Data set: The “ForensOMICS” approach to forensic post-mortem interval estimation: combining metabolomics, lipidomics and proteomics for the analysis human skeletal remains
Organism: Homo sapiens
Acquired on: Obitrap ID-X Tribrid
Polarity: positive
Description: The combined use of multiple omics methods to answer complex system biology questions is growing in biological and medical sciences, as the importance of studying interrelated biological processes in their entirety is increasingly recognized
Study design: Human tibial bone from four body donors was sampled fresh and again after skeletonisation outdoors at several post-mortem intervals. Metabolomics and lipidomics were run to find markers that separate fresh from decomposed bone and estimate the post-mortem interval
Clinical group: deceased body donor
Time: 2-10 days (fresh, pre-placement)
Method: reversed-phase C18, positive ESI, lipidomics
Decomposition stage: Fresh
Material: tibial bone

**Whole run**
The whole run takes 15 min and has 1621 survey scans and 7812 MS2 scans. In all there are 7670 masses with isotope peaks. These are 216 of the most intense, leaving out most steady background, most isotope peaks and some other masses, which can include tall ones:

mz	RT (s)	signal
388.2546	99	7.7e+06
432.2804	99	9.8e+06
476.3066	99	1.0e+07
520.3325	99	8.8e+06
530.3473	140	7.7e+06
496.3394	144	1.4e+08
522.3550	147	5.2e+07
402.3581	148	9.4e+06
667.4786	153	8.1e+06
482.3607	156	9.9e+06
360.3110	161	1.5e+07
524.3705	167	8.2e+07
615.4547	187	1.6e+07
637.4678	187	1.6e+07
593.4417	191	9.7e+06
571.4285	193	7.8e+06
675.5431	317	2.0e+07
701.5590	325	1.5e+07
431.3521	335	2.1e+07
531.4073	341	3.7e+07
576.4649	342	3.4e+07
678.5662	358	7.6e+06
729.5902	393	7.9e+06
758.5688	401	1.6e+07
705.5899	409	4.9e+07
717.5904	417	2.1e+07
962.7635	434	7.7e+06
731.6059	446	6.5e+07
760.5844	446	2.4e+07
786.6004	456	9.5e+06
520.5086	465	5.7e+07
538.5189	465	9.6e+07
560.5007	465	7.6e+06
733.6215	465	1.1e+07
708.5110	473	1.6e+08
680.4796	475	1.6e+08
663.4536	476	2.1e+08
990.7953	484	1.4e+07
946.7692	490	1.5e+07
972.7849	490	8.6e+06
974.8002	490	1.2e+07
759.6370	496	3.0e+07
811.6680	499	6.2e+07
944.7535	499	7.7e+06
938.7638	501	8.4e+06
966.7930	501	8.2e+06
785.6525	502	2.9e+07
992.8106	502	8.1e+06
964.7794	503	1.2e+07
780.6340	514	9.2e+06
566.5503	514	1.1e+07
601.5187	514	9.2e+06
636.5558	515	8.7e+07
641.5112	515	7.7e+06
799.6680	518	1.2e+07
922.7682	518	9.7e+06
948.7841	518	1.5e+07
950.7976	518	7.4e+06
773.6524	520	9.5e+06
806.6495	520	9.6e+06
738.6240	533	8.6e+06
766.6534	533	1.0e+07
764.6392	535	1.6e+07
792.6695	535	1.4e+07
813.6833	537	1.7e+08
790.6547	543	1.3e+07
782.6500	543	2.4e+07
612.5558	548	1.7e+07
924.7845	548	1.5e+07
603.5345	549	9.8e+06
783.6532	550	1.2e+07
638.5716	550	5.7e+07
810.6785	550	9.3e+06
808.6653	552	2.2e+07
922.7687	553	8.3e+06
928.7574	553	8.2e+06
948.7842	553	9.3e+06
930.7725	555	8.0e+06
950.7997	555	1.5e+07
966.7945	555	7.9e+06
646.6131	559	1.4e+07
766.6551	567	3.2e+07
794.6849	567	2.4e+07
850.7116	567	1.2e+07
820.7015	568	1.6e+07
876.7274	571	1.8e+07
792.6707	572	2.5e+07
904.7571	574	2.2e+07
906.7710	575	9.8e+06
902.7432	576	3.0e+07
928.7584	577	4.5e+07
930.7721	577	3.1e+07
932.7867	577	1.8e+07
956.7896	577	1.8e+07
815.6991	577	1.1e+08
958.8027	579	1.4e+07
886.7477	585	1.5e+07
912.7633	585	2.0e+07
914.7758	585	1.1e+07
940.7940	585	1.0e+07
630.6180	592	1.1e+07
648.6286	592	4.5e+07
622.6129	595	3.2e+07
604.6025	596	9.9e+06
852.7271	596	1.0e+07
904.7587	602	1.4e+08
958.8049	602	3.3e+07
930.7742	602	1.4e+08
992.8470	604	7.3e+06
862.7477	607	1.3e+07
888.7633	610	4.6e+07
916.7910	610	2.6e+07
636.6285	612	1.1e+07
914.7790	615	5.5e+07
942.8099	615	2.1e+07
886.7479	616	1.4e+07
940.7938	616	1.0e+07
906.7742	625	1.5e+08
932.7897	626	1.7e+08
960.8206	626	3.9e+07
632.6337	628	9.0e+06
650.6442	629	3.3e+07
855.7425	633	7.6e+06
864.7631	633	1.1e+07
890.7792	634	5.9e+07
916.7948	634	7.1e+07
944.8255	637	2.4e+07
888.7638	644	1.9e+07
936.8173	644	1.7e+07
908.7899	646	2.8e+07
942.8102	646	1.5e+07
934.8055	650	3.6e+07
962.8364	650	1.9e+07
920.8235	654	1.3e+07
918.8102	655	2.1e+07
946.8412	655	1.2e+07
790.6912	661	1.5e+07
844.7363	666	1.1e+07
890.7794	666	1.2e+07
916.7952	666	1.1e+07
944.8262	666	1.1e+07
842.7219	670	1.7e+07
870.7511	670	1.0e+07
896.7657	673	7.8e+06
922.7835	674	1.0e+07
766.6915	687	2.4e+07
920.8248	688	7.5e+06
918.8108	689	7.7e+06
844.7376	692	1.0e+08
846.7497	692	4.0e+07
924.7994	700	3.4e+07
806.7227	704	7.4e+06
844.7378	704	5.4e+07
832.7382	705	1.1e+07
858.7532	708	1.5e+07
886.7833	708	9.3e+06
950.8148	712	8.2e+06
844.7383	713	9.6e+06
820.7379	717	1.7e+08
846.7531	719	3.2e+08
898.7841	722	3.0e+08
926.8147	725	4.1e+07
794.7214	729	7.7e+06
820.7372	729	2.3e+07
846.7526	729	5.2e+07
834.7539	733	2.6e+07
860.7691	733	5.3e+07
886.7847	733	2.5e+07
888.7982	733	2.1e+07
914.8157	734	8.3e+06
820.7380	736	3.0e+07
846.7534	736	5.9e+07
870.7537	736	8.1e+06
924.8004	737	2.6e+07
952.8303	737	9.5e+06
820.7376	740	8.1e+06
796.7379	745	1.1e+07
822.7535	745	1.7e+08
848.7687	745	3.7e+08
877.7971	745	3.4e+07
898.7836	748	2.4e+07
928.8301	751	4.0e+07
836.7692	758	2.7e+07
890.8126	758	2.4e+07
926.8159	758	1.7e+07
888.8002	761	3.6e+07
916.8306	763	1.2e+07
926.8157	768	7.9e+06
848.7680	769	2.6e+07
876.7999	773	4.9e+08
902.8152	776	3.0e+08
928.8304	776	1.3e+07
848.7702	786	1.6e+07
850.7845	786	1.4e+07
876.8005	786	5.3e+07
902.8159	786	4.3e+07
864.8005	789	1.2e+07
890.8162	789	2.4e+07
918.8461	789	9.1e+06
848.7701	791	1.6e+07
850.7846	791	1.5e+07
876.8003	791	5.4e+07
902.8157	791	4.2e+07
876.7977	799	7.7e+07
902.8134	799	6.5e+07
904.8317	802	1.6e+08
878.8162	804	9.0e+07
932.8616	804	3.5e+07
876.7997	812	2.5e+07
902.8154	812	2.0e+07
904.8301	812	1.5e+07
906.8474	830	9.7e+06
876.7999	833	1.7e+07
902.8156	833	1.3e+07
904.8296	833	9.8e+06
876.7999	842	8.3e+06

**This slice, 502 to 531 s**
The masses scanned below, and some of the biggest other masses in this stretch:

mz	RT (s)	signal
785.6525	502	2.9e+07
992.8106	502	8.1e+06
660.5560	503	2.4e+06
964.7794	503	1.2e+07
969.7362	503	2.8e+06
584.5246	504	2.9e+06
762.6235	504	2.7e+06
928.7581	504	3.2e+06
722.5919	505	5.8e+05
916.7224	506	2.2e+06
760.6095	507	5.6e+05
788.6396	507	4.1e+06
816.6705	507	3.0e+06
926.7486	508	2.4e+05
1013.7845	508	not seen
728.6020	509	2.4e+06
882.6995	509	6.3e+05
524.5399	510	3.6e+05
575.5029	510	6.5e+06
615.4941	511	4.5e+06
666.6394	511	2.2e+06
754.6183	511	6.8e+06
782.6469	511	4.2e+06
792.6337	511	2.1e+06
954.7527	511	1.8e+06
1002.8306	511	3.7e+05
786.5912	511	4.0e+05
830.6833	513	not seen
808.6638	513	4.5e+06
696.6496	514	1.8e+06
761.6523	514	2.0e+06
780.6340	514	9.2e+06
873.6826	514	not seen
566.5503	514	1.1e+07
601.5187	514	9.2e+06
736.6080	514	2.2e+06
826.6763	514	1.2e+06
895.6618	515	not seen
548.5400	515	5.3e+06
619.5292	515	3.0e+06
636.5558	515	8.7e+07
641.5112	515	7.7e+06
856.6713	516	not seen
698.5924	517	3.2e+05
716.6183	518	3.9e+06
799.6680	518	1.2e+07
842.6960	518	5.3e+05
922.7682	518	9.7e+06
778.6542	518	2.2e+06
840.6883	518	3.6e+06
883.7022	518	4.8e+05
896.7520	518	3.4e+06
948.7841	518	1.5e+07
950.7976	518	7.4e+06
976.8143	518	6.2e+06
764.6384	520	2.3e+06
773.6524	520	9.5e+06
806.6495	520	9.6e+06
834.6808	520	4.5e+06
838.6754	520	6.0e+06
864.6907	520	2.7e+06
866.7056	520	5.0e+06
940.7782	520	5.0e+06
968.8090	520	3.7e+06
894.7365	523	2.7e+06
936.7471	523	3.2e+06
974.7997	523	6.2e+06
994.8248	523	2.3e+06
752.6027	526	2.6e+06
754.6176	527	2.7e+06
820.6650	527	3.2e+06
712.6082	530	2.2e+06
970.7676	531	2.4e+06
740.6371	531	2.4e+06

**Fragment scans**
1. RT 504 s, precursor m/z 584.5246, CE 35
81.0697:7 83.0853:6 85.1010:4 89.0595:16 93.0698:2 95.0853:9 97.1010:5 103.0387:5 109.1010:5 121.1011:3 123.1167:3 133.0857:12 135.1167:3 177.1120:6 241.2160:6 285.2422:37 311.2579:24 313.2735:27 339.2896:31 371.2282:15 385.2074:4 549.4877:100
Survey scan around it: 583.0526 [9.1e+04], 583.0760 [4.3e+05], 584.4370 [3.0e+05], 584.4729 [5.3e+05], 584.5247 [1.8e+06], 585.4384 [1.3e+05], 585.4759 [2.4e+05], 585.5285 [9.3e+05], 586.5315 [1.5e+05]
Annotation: Lipid: DG 32:1 (C35H66O5, [M+NH4]+).
Peaks: 549.4877 C35H65O4+; 339.2896 C21H39O3+; 313.2735 C19H37O3+; 311.2579 C19H35O3+; 285.2422 C17H33O3+; 241.2160 C15H29O2+; 109.1010 C8H13+; 103.0387 C4H7O3+; 97.1010 C7H13+; 95.0853 C7H11+; 85.1010 C6H13+; 83.0853 C6H11+; 81.0697 C6H9+

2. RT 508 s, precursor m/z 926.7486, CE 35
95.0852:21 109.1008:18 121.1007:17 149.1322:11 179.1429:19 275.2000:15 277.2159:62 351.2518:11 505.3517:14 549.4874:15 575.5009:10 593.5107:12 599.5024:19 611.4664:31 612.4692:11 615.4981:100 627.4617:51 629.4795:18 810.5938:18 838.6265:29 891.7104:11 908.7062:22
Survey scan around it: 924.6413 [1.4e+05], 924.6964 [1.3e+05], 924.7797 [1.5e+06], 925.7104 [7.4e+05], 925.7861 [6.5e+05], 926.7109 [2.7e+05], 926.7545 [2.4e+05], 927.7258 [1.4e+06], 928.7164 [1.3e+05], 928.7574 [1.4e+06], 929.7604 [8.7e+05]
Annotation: Fragments with one fitting formula: 149.1322 C11H17+, 121.1007 C9H13+, 109.1008 C8H13+, 95.0852 C7H11+. No confident formula. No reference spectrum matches. The spectrum may be mixed.

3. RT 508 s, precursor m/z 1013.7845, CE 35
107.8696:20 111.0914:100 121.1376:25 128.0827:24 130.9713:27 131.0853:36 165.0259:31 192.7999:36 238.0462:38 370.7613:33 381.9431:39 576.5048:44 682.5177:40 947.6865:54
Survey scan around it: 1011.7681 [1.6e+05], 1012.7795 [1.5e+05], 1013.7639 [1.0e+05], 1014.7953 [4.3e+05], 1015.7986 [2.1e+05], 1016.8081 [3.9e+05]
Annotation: Fragments with one fitting formula: 131.0853 C10H11+, 111.0914 C6H11N2+. No confident formula. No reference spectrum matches.

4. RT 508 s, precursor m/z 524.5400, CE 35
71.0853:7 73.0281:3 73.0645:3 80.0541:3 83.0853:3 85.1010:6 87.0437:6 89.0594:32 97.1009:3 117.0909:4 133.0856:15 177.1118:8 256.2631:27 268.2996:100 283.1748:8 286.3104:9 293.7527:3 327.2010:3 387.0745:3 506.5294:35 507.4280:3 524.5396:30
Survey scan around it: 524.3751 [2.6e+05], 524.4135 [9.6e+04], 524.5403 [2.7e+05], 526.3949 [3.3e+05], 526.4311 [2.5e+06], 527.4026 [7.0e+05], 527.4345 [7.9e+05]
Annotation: Ion C34H70NO2+, likely [M+H]+ of C34H69NO2; structure open.
Peaks: 524.5396 precursor; 506.5294 C34H68NO+; 286.3104 C18H40NO+; 268.2996 C18H38N+; 256.2631 C16H34NO+; 87.0437 C4H7O2+; 85.1010 C6H13+; 71.0853 C5H11+

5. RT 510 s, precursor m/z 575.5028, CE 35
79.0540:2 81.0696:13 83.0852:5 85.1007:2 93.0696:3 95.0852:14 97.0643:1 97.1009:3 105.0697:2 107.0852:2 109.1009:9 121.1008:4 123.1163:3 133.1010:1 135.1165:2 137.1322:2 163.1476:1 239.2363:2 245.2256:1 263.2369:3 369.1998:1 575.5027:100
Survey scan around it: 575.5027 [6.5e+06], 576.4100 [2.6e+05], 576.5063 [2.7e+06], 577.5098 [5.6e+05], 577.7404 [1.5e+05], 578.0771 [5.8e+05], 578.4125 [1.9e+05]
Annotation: Ion formula C37H67O4+; adduct and structure open. Likely class: Glycerolipids. This scan alone may not settle the call.
Peaks: 575.5027 precursor; 263.2369 C18H31O+; 245.2256 C18H29+; 239.2363 C16H31O+; 163.1476 C12H19+; 137.1322 C10H17+; 135.1165 C10H15+; 133.1010 C10H13+; 123.1163 C9H15+; 121.1008 C9H13+; 109.1009 C8H13+; 107.0852 C8H11+; 105.0697 C8H9+; 97.1009 C7H13+; 97.0643 C6H9O+; 95.0852 C7H11+; 93.0696 C7H9+; 85.1007 C6H13+; 83.0852 C6H11+; 81.0696 C6H9+; 79.0540 C6H7+

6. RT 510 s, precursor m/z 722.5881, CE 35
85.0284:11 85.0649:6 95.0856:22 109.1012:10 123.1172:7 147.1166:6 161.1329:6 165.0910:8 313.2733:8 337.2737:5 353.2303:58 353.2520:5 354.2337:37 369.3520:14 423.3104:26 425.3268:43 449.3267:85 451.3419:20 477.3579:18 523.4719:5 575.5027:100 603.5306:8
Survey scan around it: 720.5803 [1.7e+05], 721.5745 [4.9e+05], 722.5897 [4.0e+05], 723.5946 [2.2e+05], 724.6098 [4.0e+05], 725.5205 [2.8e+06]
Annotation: Fragments with one fitting formula: 165.0910 C10H13O2+, 147.1166 C11H15+, 109.1012 C8H13+, 95.0856 C7H11+, 85.0649 C5H9O+, 85.0284 C4H5O2+. No confident formula. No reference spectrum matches.

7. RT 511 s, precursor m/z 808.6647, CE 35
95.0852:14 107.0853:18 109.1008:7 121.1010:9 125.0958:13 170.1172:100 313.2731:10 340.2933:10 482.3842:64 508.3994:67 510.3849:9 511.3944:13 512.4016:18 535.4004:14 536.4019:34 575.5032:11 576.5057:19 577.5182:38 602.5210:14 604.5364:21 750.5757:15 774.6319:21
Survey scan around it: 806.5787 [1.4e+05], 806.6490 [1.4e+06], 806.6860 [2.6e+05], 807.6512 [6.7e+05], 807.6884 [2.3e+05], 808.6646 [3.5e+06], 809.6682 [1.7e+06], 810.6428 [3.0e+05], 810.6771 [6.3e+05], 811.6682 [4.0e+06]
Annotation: Best ion formula, uncertain: C48H90NO8+.
Peaks: 774.6319 C48H86O7+•; 577.5182 C37H69O4+; 575.5032 C37H67O4+; 508.3994 C30H54NO5+; 482.3842 C28H52NO5+; 313.2731 C19H37O3+; 170.1172 C9H16NO2+; 125.0958 C8H13O+; 121.1010 C9H13+; 109.1008 C8H13+; 107.0853 C8H11+; 95.0852 C7H11+

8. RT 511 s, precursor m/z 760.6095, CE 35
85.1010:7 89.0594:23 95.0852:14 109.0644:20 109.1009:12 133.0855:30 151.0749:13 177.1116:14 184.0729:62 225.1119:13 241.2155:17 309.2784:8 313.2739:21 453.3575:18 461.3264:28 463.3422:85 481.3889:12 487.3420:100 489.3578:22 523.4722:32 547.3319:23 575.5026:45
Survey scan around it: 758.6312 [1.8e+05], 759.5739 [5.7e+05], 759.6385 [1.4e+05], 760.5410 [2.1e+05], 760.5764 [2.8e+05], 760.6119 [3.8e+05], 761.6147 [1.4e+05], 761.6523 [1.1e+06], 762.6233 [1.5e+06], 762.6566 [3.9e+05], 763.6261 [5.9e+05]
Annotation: Fragments with one fitting formula: 133.0855 C6H13O3+, 109.1009 C8H13+, 109.0644 C7H9O+, 95.0852 C7H11+, 89.0594 C4H9O2+, 85.1010 C6H13+. No confident formula. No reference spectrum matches. The spectrum may be mixed.

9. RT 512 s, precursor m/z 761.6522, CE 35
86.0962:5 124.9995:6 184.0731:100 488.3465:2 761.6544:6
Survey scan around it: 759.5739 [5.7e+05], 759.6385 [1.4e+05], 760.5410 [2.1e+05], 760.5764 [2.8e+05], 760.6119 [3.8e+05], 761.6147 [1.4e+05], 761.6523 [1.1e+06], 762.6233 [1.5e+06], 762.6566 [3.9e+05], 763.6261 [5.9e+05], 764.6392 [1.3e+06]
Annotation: sphingomyelin; SM 38:0;O2; C43H89N2O6P; [M+H]+.
Peaks: 761.6544 precursor; 184.0731 C5H15NO4P+; 124.9995 C2H6O4P+; 86.0962 C5H12N+

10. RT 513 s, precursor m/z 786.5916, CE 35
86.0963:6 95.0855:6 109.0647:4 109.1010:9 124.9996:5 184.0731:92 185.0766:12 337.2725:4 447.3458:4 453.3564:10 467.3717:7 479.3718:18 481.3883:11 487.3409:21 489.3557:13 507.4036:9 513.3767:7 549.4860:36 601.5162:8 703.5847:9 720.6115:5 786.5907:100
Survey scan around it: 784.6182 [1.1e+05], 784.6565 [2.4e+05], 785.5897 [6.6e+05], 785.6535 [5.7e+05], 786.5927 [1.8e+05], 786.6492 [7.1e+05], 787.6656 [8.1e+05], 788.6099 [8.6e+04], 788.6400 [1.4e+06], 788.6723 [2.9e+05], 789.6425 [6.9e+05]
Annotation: Fragments with one fitting formula: 109.1010 C8H13+, 95.0855 C7H11+, 86.0963 C5H12N+. No confident formula. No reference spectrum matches. The spectrum may be mixed.

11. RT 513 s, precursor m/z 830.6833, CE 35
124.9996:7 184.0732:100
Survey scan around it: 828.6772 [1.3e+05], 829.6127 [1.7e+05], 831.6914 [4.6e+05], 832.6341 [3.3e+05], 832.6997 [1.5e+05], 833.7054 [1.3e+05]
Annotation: A weak lead: SM 42:2;O3, C47H93N2O7P, [M+H]+. What was isolated is the M+1 isotope of that ion.

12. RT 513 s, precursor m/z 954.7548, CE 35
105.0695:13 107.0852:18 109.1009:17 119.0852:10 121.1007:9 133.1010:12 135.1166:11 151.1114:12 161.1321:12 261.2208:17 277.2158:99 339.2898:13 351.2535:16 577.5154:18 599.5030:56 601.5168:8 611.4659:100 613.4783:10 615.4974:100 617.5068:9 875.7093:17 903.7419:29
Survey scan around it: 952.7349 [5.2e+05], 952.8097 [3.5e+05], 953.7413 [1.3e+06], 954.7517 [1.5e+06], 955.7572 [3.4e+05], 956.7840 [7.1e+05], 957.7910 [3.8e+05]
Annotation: Fragments with one fitting formula: 161.1321 C12H17+, 151.1114 C10H15O+, 135.1166 C10H15+, 133.1010 C10H13+, 121.1007 C9H13+, 119.0852 C9H11+, 109.1009 C8H13+, 107.0852 C8H11+, 105.0695 C8H9+. No confident formula. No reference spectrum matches.

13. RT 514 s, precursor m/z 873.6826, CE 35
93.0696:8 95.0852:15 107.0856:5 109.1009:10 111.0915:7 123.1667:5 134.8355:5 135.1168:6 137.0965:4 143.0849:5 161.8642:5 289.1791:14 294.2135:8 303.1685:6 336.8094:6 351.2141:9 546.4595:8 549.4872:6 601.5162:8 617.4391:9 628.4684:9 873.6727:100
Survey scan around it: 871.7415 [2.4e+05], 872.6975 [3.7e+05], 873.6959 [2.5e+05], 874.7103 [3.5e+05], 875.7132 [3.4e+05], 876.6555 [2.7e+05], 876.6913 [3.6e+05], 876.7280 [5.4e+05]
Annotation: Fragments with one fitting formula: 143.0849 C11H11+, 135.1168 C10H15+, 111.0915 C6H11N2+, 109.1009 C8H13+, 107.0856 C8H11+, 95.0852 C7H11+, 93.0696 C7H9+. No confident formula. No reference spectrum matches.

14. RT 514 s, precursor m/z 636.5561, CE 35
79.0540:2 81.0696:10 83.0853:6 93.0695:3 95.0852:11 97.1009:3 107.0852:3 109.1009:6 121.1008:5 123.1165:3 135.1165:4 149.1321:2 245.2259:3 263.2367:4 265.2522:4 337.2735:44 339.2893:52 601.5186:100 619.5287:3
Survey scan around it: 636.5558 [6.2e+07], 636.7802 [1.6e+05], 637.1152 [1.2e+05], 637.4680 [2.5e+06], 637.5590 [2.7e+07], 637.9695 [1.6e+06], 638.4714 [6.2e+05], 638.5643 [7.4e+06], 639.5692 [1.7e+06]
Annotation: Fragments are those of a diacylglycerol. Mass fits DG 18:1_18:2, C39H70O5, as [M+NH4]+.
Peaks: 601.5186 C39H69O4+; 339.2893 C21H39O3+; 337.2735 C21H37O3+; 263.2367 C18H31O+; 121.1008 C9H13+; 109.1009 C8H13+; 95.0852 C7H11+; 83.0853 C6H11+; 81.0696 C6H9+

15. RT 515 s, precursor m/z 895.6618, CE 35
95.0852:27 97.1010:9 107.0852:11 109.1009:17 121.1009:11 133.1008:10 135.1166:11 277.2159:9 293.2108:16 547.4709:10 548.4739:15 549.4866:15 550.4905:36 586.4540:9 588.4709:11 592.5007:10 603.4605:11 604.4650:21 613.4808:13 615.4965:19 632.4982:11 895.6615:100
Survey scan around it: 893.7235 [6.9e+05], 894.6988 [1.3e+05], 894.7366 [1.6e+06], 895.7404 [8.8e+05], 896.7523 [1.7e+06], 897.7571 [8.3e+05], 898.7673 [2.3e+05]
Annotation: Fragments with one fitting formula: 135.1166 C10H15+, 133.1008 C10H13+, 121.1009 C9H13+, 109.1009 C8H13+, 107.0852 C8H11+, 97.1010 C7H13+, 95.0852 C7H11+. No confident formula. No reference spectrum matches.

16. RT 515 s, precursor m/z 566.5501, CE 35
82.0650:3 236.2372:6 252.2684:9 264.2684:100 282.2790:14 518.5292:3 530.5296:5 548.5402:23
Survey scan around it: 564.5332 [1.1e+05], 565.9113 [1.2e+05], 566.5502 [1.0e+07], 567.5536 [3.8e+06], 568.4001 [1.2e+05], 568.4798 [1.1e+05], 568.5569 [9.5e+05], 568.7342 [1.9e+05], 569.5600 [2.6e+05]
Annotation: Cer 18:1;O2/18:0, C36H71NO3, [M+H]+; ceramide by its class-specific fragments.
Peaks: 548.5402 C36H70NO2+; 530.5296 C36H68NO+; 282.2790 C18H36NO+; 264.2684 C18H34N+; 252.2684 C17H34N+; 236.2372 C16H30N+

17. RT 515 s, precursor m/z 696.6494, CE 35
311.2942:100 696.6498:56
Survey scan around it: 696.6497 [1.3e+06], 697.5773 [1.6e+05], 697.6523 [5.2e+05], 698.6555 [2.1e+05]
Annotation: Ion formula C43H86NO5+; adduct and structure open.
Chance of each structure: 2-hydroxyethyl-methyl-bis(2-octadecanoyloxyethyl)azanium, CCCCCCCCCCCCCCCCCC(=O)OCC[N+](C)(CCO)CCOC(=O)CCCCCCCCCCCCCCCCC as [M]+: 33%; CCCCCCCCCCCCCCCCCC(=O)OCCN(CCCO)CCOC(=O)CCCCCCCCCCCCCCCCC as [M+H]+: 4%; none of these: 63%
Peaks: 696.6498 precursor; 311.2942 C20H39O2+

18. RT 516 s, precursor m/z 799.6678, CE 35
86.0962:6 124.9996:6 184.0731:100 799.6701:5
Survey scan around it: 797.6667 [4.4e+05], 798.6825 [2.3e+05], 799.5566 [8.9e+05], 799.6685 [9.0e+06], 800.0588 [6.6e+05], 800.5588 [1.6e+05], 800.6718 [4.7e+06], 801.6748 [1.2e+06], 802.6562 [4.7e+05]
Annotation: [M+H]+ of SM 41:2;O2, C46H91N2O6P.
Peaks: 799.6701 precursor; 184.0731 C5H15NO4P+; 124.9996 C2H6O4P+; 86.0962 C5H12N+

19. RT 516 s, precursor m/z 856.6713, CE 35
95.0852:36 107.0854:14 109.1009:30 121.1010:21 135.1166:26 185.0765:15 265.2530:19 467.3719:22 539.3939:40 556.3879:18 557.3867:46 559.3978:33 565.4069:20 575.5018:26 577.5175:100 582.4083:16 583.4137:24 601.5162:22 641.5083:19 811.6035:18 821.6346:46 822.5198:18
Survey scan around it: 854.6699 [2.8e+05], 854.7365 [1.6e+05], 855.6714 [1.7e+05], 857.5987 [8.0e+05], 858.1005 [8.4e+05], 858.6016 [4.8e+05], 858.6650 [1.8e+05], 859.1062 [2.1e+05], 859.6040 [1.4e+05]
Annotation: Precursor loses H2O + NH3 to 821.6346. Fragments with one fitting formula: 135.1166 C10H15+, 121.1010 C9H13+, 109.1009 C8H13+, 107.0854 C8H11+, 95.0852 C7H11+. No confident formula. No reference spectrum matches.

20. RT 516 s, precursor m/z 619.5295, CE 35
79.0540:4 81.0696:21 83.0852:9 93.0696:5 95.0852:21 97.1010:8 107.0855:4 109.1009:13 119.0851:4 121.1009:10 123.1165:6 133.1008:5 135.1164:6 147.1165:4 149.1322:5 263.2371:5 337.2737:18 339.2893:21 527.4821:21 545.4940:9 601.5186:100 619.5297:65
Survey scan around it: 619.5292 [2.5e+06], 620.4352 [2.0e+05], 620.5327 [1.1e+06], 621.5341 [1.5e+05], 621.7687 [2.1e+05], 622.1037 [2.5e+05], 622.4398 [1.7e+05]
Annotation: Comes out with scan 14, and together they fit one molecule, C39H70O5, as [M+NH4]+ there and [M+H]+ here. That would make the ion C39H71O5+.
Peaks: 619.5297 precursor; 601.5186 C39H69O4+; 527.4821 C36H63O2+; 339.2893 C21H39O3+; 337.2737 C21H37O3+; 263.2371 C18H31O+; 149.1322 C11H17+; 147.1165 C11H15+; 135.1164 C10H15+; 133.1008 C10H13+; 123.1165 C9H15+; 121.1009 C9H13+; 119.0851 C9H11+; 109.1009 C8H13+; 107.0855 C8H11+; 97.1010 C7H13+; 95.0852 C7H11+; 93.0696 C7H9+; 83.0852 C6H11+; 81.0696 C6H9+; 79.0540 C6H7+

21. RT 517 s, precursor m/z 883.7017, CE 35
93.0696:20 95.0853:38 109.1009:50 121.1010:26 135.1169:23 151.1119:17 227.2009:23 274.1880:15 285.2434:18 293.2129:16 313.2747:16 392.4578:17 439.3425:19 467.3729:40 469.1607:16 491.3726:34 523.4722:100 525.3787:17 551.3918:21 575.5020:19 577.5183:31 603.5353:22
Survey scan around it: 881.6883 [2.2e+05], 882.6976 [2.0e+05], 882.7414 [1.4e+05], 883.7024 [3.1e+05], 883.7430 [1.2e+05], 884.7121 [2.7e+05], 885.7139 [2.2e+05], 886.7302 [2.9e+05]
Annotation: Fragments with one fitting formula: 151.1119 C10H15O+, 135.1169 C10H15+, 121.1010 C9H13+, 109.1009 C8H13+, 95.0853 C7H11+, 93.0696 C7H9+. No confident formula. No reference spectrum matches.

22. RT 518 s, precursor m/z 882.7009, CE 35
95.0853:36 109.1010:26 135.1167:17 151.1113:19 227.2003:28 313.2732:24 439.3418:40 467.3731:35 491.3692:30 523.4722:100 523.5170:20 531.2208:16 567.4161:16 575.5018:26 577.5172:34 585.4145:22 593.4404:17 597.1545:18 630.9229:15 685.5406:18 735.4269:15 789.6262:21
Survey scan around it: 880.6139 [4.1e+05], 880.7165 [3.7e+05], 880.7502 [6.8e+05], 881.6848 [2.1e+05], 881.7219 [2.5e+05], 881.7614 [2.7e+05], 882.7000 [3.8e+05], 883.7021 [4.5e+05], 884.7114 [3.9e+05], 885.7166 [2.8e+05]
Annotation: Fragments with one fitting formula: 151.1113 C10H15O+, 135.1167 C10H15+, 109.1010 C8H13+, 95.0853 C7H11+. No confident formula. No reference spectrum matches.

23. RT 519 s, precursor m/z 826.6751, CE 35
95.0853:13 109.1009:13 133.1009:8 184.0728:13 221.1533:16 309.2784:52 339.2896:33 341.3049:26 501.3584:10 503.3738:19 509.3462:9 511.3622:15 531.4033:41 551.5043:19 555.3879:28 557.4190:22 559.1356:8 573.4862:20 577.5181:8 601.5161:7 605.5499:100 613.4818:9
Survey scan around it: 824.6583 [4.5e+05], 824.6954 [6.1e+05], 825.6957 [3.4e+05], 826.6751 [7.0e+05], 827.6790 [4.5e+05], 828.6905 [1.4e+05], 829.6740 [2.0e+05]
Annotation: Fragments with one fitting formula: 133.1009 C10H13+, 109.1009 C8H13+, 95.0853 C7H11+. No confident formula. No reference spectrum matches.

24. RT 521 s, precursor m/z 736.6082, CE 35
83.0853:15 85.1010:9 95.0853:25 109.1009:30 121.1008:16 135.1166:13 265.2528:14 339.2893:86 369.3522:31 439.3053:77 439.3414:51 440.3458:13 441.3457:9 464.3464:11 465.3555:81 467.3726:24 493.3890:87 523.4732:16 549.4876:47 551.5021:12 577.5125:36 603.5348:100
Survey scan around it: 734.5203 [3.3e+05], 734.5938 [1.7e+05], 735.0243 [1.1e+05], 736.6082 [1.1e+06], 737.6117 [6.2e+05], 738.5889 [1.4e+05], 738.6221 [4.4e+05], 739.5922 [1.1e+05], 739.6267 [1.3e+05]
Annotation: Best ion formula, uncertain: C44H82NO7+.
Peaks: 603.5348 C39H71O4+; 551.5021 C35H67O4+; 549.4876 C35H65O4+; 493.3890 C30H53O5+; 467.3726 C28H51O5+; 465.3555 C28H49O5+; 439.3414 C26H47O5+; 439.3053 C25H43O6+; 339.2893 C21H39O3+; 265.2528 C18H33O+; 135.1166 C10H15+; 121.1008 C9H13+; 109.1009 C8H13+; 95.0853 C7H11+; 85.1010 C6H13+; 83.0853 C6H11+

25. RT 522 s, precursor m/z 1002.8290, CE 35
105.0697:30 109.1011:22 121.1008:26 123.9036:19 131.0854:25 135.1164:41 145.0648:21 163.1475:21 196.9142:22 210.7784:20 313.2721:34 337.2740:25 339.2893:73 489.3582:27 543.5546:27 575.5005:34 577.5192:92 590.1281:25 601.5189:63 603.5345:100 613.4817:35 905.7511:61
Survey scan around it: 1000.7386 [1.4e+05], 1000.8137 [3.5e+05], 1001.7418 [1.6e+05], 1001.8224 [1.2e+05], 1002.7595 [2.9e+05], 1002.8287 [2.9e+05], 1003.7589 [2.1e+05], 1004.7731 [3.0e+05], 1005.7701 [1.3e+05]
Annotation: Fragments with one fitting formula: 163.1475 C12H19+, 135.1164 C10H15+, 131.0854 C10H11+, 121.1008 C9H13+, 109.1011 C8H13+, 105.0697 C8H9+. No confident formula. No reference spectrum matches. The spectrum may be mixed.

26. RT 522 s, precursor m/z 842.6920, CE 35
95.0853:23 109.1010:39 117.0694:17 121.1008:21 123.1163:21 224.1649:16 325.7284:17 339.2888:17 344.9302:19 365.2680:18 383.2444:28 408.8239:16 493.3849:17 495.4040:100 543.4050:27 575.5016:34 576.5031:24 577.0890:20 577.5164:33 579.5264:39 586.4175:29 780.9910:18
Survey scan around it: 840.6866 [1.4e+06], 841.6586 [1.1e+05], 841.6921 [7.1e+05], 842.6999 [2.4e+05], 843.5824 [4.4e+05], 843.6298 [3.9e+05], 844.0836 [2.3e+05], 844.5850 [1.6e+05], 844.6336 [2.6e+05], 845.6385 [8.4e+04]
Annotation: Fragments with one fitting formula: 123.1163 C9H15+, 121.1008 C9H13+, 117.0694 C9H9+, 109.1010 C8H13+, 95.0853 C7H11+. No confident formula. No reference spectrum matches.

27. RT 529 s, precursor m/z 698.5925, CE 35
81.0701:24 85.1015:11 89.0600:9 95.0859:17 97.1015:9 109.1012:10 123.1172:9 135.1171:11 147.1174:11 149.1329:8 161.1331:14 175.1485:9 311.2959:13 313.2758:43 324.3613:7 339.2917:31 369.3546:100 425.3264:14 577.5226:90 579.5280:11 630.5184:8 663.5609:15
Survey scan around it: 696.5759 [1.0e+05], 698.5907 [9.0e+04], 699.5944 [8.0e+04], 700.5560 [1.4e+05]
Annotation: Best ion formula, uncertain: C41H80NO7+.

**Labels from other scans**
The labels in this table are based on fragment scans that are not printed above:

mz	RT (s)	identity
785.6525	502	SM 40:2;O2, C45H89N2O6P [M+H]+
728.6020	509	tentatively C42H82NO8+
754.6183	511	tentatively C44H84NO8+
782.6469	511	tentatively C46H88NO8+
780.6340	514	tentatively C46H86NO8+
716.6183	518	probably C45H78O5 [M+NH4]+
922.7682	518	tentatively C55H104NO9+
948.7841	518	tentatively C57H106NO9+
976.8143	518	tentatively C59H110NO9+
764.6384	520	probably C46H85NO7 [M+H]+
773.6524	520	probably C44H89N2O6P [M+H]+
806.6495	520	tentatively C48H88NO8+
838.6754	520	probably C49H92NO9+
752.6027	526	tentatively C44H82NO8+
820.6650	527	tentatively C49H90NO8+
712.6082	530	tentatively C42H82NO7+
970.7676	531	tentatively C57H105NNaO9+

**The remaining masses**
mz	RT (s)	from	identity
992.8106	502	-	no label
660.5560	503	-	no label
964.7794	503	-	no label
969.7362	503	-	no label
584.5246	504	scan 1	DG 32:1, C35H66O5 [M+NH4]+
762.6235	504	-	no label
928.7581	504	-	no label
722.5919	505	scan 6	no label
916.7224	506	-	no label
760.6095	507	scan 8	no label
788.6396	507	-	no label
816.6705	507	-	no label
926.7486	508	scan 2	no label
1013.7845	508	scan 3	no label
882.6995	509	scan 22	no label
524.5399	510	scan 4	probably C34H69NO2 [M+H]+
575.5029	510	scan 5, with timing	C37H67O4+, probably an in-source fragment of the molecule that gives 808.6638 (tentatively C48H90NO8+)
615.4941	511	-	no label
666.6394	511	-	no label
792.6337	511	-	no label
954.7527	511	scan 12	no label
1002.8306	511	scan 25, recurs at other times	no label (perhaps background, or a peak's tail)
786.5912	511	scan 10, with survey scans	probably an isotope peak of 785.5892
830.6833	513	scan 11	perhaps an isotope peak of C47H94N2O7P+ (not in the survey scan, so doubtful)
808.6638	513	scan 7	tentatively C48H90NO8+
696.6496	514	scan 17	C43H86NO5+
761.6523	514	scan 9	SM 38:0;O2, C43H89N2O6P [M+H]+
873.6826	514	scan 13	no label
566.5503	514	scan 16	Cer 18:1;O2/18:0, C36H71NO3 [M+H]+
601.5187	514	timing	probably [M+H-H2O]+ of the molecule that gives 636.5558 (DG 18:1_18:2)
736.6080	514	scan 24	tentatively C44H82NO7+
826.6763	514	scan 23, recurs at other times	no label (perhaps background, or a peak's tail)
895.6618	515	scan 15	no label
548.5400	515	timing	probably [M+H-H2O]+ of the molecule that gives 566.5503 (Cer 18:1;O2/18:0)
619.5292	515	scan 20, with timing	probably [M+H]+ of the molecule that gives 636.5558 (DG 18:1_18:2)
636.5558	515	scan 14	DG 18:1_18:2, C39H70O5 [M+NH4]+
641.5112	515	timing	probably [M+Na]+ of the molecule that gives 636.5558 (DG 18:1_18:2)
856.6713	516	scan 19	no label
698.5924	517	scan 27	tentatively C41H80NO7+
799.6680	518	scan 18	SM 41:2;O2, C46H91N2O6P [M+H]+
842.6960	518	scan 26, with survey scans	probably an isotope peak of 840.6883
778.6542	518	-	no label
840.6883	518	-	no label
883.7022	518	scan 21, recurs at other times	no label (perhaps background, or a peak's tail)
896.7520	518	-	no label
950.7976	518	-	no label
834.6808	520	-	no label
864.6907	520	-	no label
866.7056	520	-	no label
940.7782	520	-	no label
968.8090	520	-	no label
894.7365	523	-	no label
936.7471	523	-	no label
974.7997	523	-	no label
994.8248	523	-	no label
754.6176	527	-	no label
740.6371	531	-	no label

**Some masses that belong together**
- At 514 s, 2 masses probably come from one molecule, Cer 18:1;O2/18:0 (C36H71NO3): 566.5503 [M+H]+ and 548.5400 [M+H-H2O]+.
- At 515 s, 4 masses probably come from one molecule, DG 18:1_18:2 (C39H70O5): 636.5558 [M+NH4]+, 619.5292 [M+H]+, 641.5112 [M+Na]+ and 601.5187 [M+H-H2O]+.